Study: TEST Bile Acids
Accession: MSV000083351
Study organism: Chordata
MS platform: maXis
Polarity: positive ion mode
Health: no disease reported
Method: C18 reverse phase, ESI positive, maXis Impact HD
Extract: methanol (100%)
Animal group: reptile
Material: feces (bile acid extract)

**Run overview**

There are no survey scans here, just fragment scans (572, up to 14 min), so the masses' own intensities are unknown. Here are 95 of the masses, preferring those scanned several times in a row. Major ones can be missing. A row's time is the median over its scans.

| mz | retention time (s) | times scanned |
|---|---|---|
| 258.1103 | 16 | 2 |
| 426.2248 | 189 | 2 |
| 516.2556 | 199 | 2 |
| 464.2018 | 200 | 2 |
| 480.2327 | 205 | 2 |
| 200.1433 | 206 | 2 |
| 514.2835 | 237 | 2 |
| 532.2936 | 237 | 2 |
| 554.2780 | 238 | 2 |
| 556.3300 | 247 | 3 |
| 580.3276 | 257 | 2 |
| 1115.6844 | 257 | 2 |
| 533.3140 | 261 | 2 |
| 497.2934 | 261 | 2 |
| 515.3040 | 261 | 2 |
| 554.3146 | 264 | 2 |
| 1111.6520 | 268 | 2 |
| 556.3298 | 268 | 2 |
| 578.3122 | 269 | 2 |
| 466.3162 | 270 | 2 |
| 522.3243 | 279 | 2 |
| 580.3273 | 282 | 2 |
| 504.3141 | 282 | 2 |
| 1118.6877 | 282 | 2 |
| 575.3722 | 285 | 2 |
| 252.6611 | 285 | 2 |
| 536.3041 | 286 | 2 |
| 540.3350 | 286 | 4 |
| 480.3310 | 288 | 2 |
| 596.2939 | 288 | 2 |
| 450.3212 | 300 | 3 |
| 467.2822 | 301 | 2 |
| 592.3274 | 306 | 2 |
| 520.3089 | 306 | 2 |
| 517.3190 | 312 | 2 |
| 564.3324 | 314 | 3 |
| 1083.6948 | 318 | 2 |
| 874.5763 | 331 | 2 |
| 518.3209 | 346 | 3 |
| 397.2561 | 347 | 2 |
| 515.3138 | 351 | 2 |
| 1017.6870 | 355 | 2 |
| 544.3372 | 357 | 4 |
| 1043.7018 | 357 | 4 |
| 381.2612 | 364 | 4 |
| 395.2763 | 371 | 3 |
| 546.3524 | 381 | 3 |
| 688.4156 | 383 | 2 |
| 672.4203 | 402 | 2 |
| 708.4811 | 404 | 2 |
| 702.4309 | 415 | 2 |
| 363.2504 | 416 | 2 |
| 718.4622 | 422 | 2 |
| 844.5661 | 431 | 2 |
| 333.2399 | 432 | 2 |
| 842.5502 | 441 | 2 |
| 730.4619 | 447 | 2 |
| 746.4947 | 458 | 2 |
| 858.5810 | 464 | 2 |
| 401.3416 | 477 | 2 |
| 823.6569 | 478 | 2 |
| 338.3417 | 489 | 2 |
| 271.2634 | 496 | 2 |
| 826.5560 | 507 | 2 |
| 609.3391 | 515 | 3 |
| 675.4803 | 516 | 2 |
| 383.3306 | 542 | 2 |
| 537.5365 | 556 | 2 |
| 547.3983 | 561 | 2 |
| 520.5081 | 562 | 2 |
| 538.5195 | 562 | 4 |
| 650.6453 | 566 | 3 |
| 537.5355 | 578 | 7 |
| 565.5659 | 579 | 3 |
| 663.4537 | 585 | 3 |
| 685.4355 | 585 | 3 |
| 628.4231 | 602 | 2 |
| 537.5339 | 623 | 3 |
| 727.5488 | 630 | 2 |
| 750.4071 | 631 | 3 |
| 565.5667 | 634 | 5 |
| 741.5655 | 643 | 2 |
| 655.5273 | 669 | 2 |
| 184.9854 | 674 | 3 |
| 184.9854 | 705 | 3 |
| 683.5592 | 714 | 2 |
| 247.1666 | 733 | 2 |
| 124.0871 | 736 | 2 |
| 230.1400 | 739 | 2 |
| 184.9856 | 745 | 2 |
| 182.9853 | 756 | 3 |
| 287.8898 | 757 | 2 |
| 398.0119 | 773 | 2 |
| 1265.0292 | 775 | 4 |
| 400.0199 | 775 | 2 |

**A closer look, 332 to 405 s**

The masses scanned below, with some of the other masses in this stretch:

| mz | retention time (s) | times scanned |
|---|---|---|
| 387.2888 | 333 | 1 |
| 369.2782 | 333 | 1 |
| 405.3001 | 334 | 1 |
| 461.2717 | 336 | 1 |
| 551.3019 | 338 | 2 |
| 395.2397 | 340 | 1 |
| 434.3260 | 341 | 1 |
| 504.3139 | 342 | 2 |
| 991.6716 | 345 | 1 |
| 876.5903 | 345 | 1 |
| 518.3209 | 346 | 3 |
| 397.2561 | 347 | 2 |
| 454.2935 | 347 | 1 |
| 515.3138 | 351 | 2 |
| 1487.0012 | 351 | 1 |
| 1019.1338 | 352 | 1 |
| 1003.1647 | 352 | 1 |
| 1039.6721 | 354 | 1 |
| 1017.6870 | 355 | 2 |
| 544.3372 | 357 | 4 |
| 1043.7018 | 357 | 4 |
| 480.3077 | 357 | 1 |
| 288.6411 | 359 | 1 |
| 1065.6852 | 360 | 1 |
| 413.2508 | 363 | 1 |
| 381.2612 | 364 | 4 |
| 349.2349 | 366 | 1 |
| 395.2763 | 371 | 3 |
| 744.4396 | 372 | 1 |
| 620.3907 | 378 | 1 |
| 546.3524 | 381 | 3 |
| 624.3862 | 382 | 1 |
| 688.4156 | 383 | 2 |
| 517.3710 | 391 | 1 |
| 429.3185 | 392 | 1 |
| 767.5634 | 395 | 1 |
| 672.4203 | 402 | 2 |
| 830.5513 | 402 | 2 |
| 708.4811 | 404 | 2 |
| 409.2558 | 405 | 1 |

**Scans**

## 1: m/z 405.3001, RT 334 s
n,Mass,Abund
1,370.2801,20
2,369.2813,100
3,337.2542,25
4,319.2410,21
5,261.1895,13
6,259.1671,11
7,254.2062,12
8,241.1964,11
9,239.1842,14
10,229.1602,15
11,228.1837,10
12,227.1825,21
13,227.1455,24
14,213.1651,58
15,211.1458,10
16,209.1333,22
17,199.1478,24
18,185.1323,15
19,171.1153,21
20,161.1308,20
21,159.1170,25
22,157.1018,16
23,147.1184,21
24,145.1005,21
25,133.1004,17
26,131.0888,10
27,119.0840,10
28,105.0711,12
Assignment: Ion formula probably C25H41O4+. Another ion of the same compound would help confirm this.

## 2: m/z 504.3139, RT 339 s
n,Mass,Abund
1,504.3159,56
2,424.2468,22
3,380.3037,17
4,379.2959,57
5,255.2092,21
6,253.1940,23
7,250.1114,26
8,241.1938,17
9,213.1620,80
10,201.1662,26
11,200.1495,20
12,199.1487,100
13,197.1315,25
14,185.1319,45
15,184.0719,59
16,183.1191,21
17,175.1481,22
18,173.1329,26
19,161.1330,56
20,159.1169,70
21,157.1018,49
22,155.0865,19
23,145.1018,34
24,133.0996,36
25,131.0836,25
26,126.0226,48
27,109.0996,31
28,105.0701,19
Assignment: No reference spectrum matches. Formula: undetermined. Low-mass fragments fit 173.1329 C13H17+, 161.1330 C12H17+, 159.1169 C12H15+, 145.1018 C11H13+, 105.0701 C8H9+.

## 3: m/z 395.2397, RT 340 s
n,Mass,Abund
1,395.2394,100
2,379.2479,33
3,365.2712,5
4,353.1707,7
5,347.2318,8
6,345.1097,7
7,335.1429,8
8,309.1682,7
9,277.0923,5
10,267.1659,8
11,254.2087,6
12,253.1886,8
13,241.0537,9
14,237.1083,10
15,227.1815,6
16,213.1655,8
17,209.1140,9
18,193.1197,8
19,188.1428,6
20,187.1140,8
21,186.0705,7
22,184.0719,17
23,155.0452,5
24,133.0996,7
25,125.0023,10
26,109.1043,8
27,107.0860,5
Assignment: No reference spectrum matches. Formula: undetermined. Low-mass fragments fit 155.0452 C6H7N2O3+, 107.0860 C8H11+.

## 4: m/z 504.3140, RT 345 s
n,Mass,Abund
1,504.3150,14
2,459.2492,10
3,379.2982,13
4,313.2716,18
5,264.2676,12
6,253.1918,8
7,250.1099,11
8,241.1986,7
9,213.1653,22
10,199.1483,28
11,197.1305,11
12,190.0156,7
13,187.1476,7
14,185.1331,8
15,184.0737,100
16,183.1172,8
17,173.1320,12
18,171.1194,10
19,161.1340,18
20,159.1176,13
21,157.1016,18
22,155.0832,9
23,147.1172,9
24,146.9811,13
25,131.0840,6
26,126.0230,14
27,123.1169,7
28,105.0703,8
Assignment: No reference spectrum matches. Formula: undetermined. Low-mass fragments fit 173.1320 C13H17+, 157.1016 C12H13+, 147.1172 C11H15+, 123.1169 C9H15+, 105.0703 C8H9+.

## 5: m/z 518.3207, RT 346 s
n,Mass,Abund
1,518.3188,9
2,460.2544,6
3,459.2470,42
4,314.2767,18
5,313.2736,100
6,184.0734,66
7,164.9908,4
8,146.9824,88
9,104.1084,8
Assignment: Assigned ions: 459.2470 C21H41NaO7P+, 313.2736 C19H37O3+, 146.9824 C2H5NaO4P+. Likely the lipid LPC 16:0 (C24H50NO7P, [M+Na]+). Estimated probability 0.70.

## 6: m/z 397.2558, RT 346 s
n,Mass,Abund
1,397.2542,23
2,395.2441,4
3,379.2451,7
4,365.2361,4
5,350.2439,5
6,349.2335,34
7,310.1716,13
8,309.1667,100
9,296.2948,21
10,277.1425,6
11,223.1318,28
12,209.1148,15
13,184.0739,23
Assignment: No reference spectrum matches. Formula: undetermined.

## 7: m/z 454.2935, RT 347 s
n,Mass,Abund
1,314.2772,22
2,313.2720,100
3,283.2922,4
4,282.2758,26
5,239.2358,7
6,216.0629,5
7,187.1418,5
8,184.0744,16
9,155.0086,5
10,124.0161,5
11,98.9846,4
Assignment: Composition C21H45NO7P+; not identified further. This scan alone may not settle the call.

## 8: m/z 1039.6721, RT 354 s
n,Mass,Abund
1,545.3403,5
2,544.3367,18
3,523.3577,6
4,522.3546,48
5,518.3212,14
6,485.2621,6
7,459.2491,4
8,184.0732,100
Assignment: Likely the lipid LPC 18:2 (C26H50NO7P, [2M+H]+). Another ion of the same compound would help confirm this. Estimated probability 0.82.

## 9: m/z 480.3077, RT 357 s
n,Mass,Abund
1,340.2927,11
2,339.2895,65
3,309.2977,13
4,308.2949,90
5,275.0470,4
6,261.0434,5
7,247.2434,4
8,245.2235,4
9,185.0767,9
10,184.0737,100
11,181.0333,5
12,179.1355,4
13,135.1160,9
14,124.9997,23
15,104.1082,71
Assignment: Composition C23H47NO7P+; not identified further. Estimated probability 0.95. Class: Glycerophospholipids. This scan alone may not settle the call.

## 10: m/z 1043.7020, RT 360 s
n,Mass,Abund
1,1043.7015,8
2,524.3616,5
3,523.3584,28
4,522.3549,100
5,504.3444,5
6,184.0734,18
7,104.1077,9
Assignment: Fragments: 504.3444 C26H51NO6P+, 104.1077 C5H14NO+. Composition C52H105N2O14P2+; not identified further. Some main peaks are unassigned, so the spectrum may be mixed.

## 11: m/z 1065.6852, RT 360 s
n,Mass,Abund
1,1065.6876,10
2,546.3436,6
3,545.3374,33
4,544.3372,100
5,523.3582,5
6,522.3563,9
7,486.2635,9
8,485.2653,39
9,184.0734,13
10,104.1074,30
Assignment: Fragments: 486.2635 C31H36NO4+, 104.1074 C5H14NO+. Composition C52H104N2NaO14P2+; not identified further. Some main peaks are unassigned, so the spectrum may be mixed.

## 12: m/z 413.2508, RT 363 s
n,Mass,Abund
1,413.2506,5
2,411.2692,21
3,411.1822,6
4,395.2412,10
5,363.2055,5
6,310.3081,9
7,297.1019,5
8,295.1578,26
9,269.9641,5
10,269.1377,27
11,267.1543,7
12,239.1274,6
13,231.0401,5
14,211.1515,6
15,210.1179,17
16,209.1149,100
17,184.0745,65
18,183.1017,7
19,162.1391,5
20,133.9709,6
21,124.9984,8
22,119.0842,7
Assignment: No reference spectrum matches. Formula: undetermined.

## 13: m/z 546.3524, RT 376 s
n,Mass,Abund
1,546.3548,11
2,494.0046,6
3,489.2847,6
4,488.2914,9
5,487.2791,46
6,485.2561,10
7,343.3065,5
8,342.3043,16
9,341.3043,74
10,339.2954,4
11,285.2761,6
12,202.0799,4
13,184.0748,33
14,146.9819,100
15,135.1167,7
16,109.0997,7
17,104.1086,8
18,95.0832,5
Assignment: Assigned product ions: 487.2791 C23H45NaO7P+, 341.3043 C21H41O3+, 146.9819 C2H5NaO4P+, 135.1167 C10H15+. Likely the lipid LPC 18:0 (C26H54NO7P, [M+Na]+). Estimated probability 0.76.

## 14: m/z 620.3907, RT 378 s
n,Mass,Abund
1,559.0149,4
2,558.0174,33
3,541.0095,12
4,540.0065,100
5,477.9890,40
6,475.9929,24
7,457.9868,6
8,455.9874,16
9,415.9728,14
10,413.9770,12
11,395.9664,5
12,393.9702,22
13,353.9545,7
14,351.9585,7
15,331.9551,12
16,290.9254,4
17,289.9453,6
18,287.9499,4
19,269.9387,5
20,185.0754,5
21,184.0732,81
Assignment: Ion formula probably C31H59NO9P+. Some main peaks are unassigned, so the spectrum may be mixed.

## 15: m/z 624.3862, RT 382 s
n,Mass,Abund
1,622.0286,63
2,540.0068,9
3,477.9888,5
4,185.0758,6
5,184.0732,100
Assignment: A weak lead: PC 22:1;O2, C30H58NO10P, [M+H]+. Estimated probability 0.71.

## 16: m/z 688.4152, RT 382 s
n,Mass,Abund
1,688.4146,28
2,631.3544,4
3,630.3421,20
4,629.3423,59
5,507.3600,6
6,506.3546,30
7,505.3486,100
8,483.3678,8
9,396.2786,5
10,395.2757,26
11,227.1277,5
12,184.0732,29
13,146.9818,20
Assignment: Assigned product ions: 629.3423 C30H55NaO10P+, 505.3486 C28H50NaO6+, 483.3678 C28H51O6+, 395.2757 C21H40NaO5+, 227.1277 C12H19O4+, 146.9818 C2H5NaO4P+. A weak lead: PC 25:1;O2, C33H64NO10P, [M+Na]+. Estimated probability 0.64.

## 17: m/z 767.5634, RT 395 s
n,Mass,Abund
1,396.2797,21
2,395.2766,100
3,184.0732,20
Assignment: Ion formula probably C42H80NaO10+. Estimated probability 0.74.

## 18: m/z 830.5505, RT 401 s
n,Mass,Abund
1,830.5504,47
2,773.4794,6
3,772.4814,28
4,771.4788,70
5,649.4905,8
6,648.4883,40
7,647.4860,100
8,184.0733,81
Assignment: Likely the lipid PC 34:1;O3 (C42H82NO11P, [M+Na]+). Estimated probability 0.81.

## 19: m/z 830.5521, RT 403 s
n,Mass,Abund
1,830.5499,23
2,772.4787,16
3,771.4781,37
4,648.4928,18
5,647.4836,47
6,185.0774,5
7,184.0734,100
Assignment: Assigned ions: 771.4781 C39H73NaO11P+, 648.4928 C33H72NNaO7P+, 647.4836 C37H68NaO7+. Ion formula probably C42H82NNaO11P+. Estimated probability 0.81.

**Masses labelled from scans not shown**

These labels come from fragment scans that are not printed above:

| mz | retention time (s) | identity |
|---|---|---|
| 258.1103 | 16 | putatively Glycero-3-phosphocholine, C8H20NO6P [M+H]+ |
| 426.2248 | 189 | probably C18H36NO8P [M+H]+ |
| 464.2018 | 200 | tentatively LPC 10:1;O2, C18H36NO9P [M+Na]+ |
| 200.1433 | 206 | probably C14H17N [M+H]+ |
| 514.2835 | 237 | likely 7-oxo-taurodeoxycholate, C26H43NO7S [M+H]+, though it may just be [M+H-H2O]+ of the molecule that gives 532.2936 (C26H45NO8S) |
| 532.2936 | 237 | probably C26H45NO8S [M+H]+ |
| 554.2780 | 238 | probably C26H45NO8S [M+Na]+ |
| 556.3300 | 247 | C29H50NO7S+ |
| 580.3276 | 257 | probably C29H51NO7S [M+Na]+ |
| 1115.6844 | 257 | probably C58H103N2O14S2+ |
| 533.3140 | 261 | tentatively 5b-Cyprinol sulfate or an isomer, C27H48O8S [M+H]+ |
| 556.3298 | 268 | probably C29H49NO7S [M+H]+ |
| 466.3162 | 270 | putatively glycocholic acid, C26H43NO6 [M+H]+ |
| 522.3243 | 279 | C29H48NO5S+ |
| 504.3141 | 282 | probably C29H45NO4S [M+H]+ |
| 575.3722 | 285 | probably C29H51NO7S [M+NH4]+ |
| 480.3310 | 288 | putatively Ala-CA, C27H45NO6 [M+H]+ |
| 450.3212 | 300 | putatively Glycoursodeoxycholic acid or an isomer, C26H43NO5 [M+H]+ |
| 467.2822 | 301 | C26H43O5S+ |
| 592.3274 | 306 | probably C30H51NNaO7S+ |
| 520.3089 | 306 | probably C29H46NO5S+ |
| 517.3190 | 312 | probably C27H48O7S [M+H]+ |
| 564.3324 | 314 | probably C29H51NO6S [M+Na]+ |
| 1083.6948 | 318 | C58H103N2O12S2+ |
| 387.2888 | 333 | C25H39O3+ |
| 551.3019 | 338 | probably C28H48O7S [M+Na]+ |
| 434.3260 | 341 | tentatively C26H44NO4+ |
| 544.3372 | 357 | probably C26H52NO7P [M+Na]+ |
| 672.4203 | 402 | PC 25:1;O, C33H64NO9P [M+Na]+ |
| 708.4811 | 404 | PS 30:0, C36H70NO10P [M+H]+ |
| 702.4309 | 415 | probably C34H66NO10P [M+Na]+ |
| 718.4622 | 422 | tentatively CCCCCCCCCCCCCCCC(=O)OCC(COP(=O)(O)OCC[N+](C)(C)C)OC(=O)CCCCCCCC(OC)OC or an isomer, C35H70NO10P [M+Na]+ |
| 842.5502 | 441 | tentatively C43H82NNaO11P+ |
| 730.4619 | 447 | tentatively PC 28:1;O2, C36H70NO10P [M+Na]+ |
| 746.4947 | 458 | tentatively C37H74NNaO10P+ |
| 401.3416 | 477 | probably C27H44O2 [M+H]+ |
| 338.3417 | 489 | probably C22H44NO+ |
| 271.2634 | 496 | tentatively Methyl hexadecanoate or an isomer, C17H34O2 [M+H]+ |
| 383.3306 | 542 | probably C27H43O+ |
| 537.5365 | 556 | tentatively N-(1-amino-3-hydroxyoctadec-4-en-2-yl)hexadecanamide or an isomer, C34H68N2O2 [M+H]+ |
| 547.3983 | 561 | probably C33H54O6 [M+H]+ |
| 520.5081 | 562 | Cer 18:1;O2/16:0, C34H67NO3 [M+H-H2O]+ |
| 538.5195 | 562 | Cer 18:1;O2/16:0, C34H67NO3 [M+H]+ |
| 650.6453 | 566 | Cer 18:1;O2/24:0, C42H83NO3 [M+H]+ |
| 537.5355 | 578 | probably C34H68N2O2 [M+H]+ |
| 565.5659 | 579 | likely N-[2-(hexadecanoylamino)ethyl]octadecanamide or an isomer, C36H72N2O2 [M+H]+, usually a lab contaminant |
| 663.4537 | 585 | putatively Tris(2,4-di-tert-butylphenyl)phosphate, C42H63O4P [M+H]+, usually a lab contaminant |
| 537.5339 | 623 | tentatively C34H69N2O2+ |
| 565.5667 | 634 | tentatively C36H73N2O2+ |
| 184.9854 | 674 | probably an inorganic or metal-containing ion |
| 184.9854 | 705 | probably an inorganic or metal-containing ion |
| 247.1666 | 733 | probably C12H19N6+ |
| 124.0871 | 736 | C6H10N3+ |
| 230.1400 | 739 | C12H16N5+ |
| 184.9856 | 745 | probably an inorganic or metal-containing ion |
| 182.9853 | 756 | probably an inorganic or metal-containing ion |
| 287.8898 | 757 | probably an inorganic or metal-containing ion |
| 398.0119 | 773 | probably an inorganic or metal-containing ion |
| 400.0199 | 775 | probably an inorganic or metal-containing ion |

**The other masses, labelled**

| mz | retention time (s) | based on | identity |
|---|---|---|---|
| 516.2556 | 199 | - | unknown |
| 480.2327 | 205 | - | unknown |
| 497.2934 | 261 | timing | probably [M+H-2H2O]+ of the molecule that gives 533.3140 (tentatively 5b-Cyprinol sulfate or an isomer) |
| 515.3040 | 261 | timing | probably [M+H-H2O]+ of the molecule that gives 533.3140 (tentatively 5b-Cyprinol sulfate or an isomer) |
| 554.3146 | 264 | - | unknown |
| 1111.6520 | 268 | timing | probably [2M+H]+ of the molecule that gives 556.3298 (C29H49NO7S) |
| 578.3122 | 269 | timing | probably [M+Na]+ of the molecule that gives 556.3298 (C29H49NO7S) |
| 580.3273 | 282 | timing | probably [M+Na]+ of the molecule that gives 575.3722 (C29H51NO7S) |
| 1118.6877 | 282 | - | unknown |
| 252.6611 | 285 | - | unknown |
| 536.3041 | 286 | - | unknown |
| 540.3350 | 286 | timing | probably [M+H-H2O]+ of the molecule that gives 575.3722 (C29H51NO7S) |
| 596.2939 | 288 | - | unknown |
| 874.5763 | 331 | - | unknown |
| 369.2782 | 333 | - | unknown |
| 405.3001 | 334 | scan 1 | tentatively C25H41O4+ |
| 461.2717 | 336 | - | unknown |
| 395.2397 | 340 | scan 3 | unknown |
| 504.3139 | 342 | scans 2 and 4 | unknown |
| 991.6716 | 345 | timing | probably [2M+H]+ of the molecule that gives 518.3209 (likely LPC 16:0) |
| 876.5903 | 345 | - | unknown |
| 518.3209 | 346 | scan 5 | likely LPC 16:0, C24H50NO7P [M+Na]+ |
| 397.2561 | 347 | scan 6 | unknown |
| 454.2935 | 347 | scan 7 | probably C21H45NO7P+ |
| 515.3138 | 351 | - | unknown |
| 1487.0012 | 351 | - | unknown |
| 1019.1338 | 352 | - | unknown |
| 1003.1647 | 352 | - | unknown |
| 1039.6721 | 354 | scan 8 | likely LPC 18:2, C26H50NO7P [2M+H]+ |
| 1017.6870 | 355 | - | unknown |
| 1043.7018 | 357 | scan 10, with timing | probably [2M+H]+ of the molecule that gives 544.3372 (C26H52NO7P) |
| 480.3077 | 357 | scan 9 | probably C23H47NO7P+ |
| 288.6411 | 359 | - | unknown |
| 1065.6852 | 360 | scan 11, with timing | probably [2M+Na]+ of the molecule that gives 544.3372 (C26H52NO7P) |
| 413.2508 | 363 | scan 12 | unknown |
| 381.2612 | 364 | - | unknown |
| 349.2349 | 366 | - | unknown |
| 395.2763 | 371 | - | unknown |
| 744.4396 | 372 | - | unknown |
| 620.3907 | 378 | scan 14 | tentatively C31H59NO9P+ (the spectrum may be mixed) |
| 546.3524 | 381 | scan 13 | likely LPC 18:0, C26H54NO7P [M+Na]+ |
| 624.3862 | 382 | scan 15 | tentatively PC 22:1;O2, C30H58NO10P [M+H]+ |
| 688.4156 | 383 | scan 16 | tentatively PC 25:1;O2, C33H64NO10P [M+Na]+ |
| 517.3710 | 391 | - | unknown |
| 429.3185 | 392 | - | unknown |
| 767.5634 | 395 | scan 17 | tentatively C42H80NaO10+ |
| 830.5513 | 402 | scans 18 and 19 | likely PC 34:1;O3, C42H82NO11P [M+Na]+ |
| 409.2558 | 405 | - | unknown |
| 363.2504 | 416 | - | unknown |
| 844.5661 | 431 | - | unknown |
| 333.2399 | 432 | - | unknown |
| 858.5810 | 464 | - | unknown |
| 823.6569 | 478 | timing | probably [2M+Na]+ of the molecule that gives 401.3416 (C27H44O2) |
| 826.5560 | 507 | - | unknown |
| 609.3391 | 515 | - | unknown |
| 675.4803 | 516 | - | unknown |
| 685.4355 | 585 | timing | probably [M+Na]+ of the molecule that gives 663.4537 (putatively Tris(2,4-di-tert-butylphenyl)phosphate), usually a lab contaminant |
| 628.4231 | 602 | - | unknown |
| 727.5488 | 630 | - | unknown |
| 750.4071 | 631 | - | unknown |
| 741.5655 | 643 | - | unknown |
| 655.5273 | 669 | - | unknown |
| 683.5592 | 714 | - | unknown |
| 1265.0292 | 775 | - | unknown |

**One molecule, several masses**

- At 261 s, 3 masses probably come from one molecule, tentatively 5b-Cyprinol sulfate or an isomer (C27H48O8S): 533.3140 [M+H]+, 515.3040 [M+H-H2O]+ and 497.2934 [M+H-2H2O]+.
- At 268 s, 3 masses probably come from one molecule, C29H49NO7S: 556.3298 [M+H]+, 578.3122 [M+Na]+ and 1111.6520 [2M+H]+.
- At 285 s, 3 masses probably come from one molecule, C29H51NO7S: 575.3722 [M+NH4]+, 580.3273 [M+Na]+ and 540.3350 [M+H-H2O]+.
- At 346 s, 2 masses probably come from one molecule, likely LPC 16:0 (C24H50NO7P): 518.3209 [M+Na]+ and 991.6716 [2M+H]+.
- At 357 s, 3 masses probably come from one molecule, C26H52NO7P: 544.3372 [M+Na]+, 1043.7018 [2M+H]+ and 1065.6852 [2M+Na]+.
- At 477 s, 2 masses probably come from one molecule, C27H44O2: 401.3416 [M+H]+ and 823.6569 [2M+Na]+.
- At 585 s, 2 masses probably come from one molecule, putatively Tris(2,4-di-tert-butylphenyl)phosphate (C42H63O4P), usually a lab contaminant: 663.4537 [M+H]+ and 685.4355 [M+Na]+.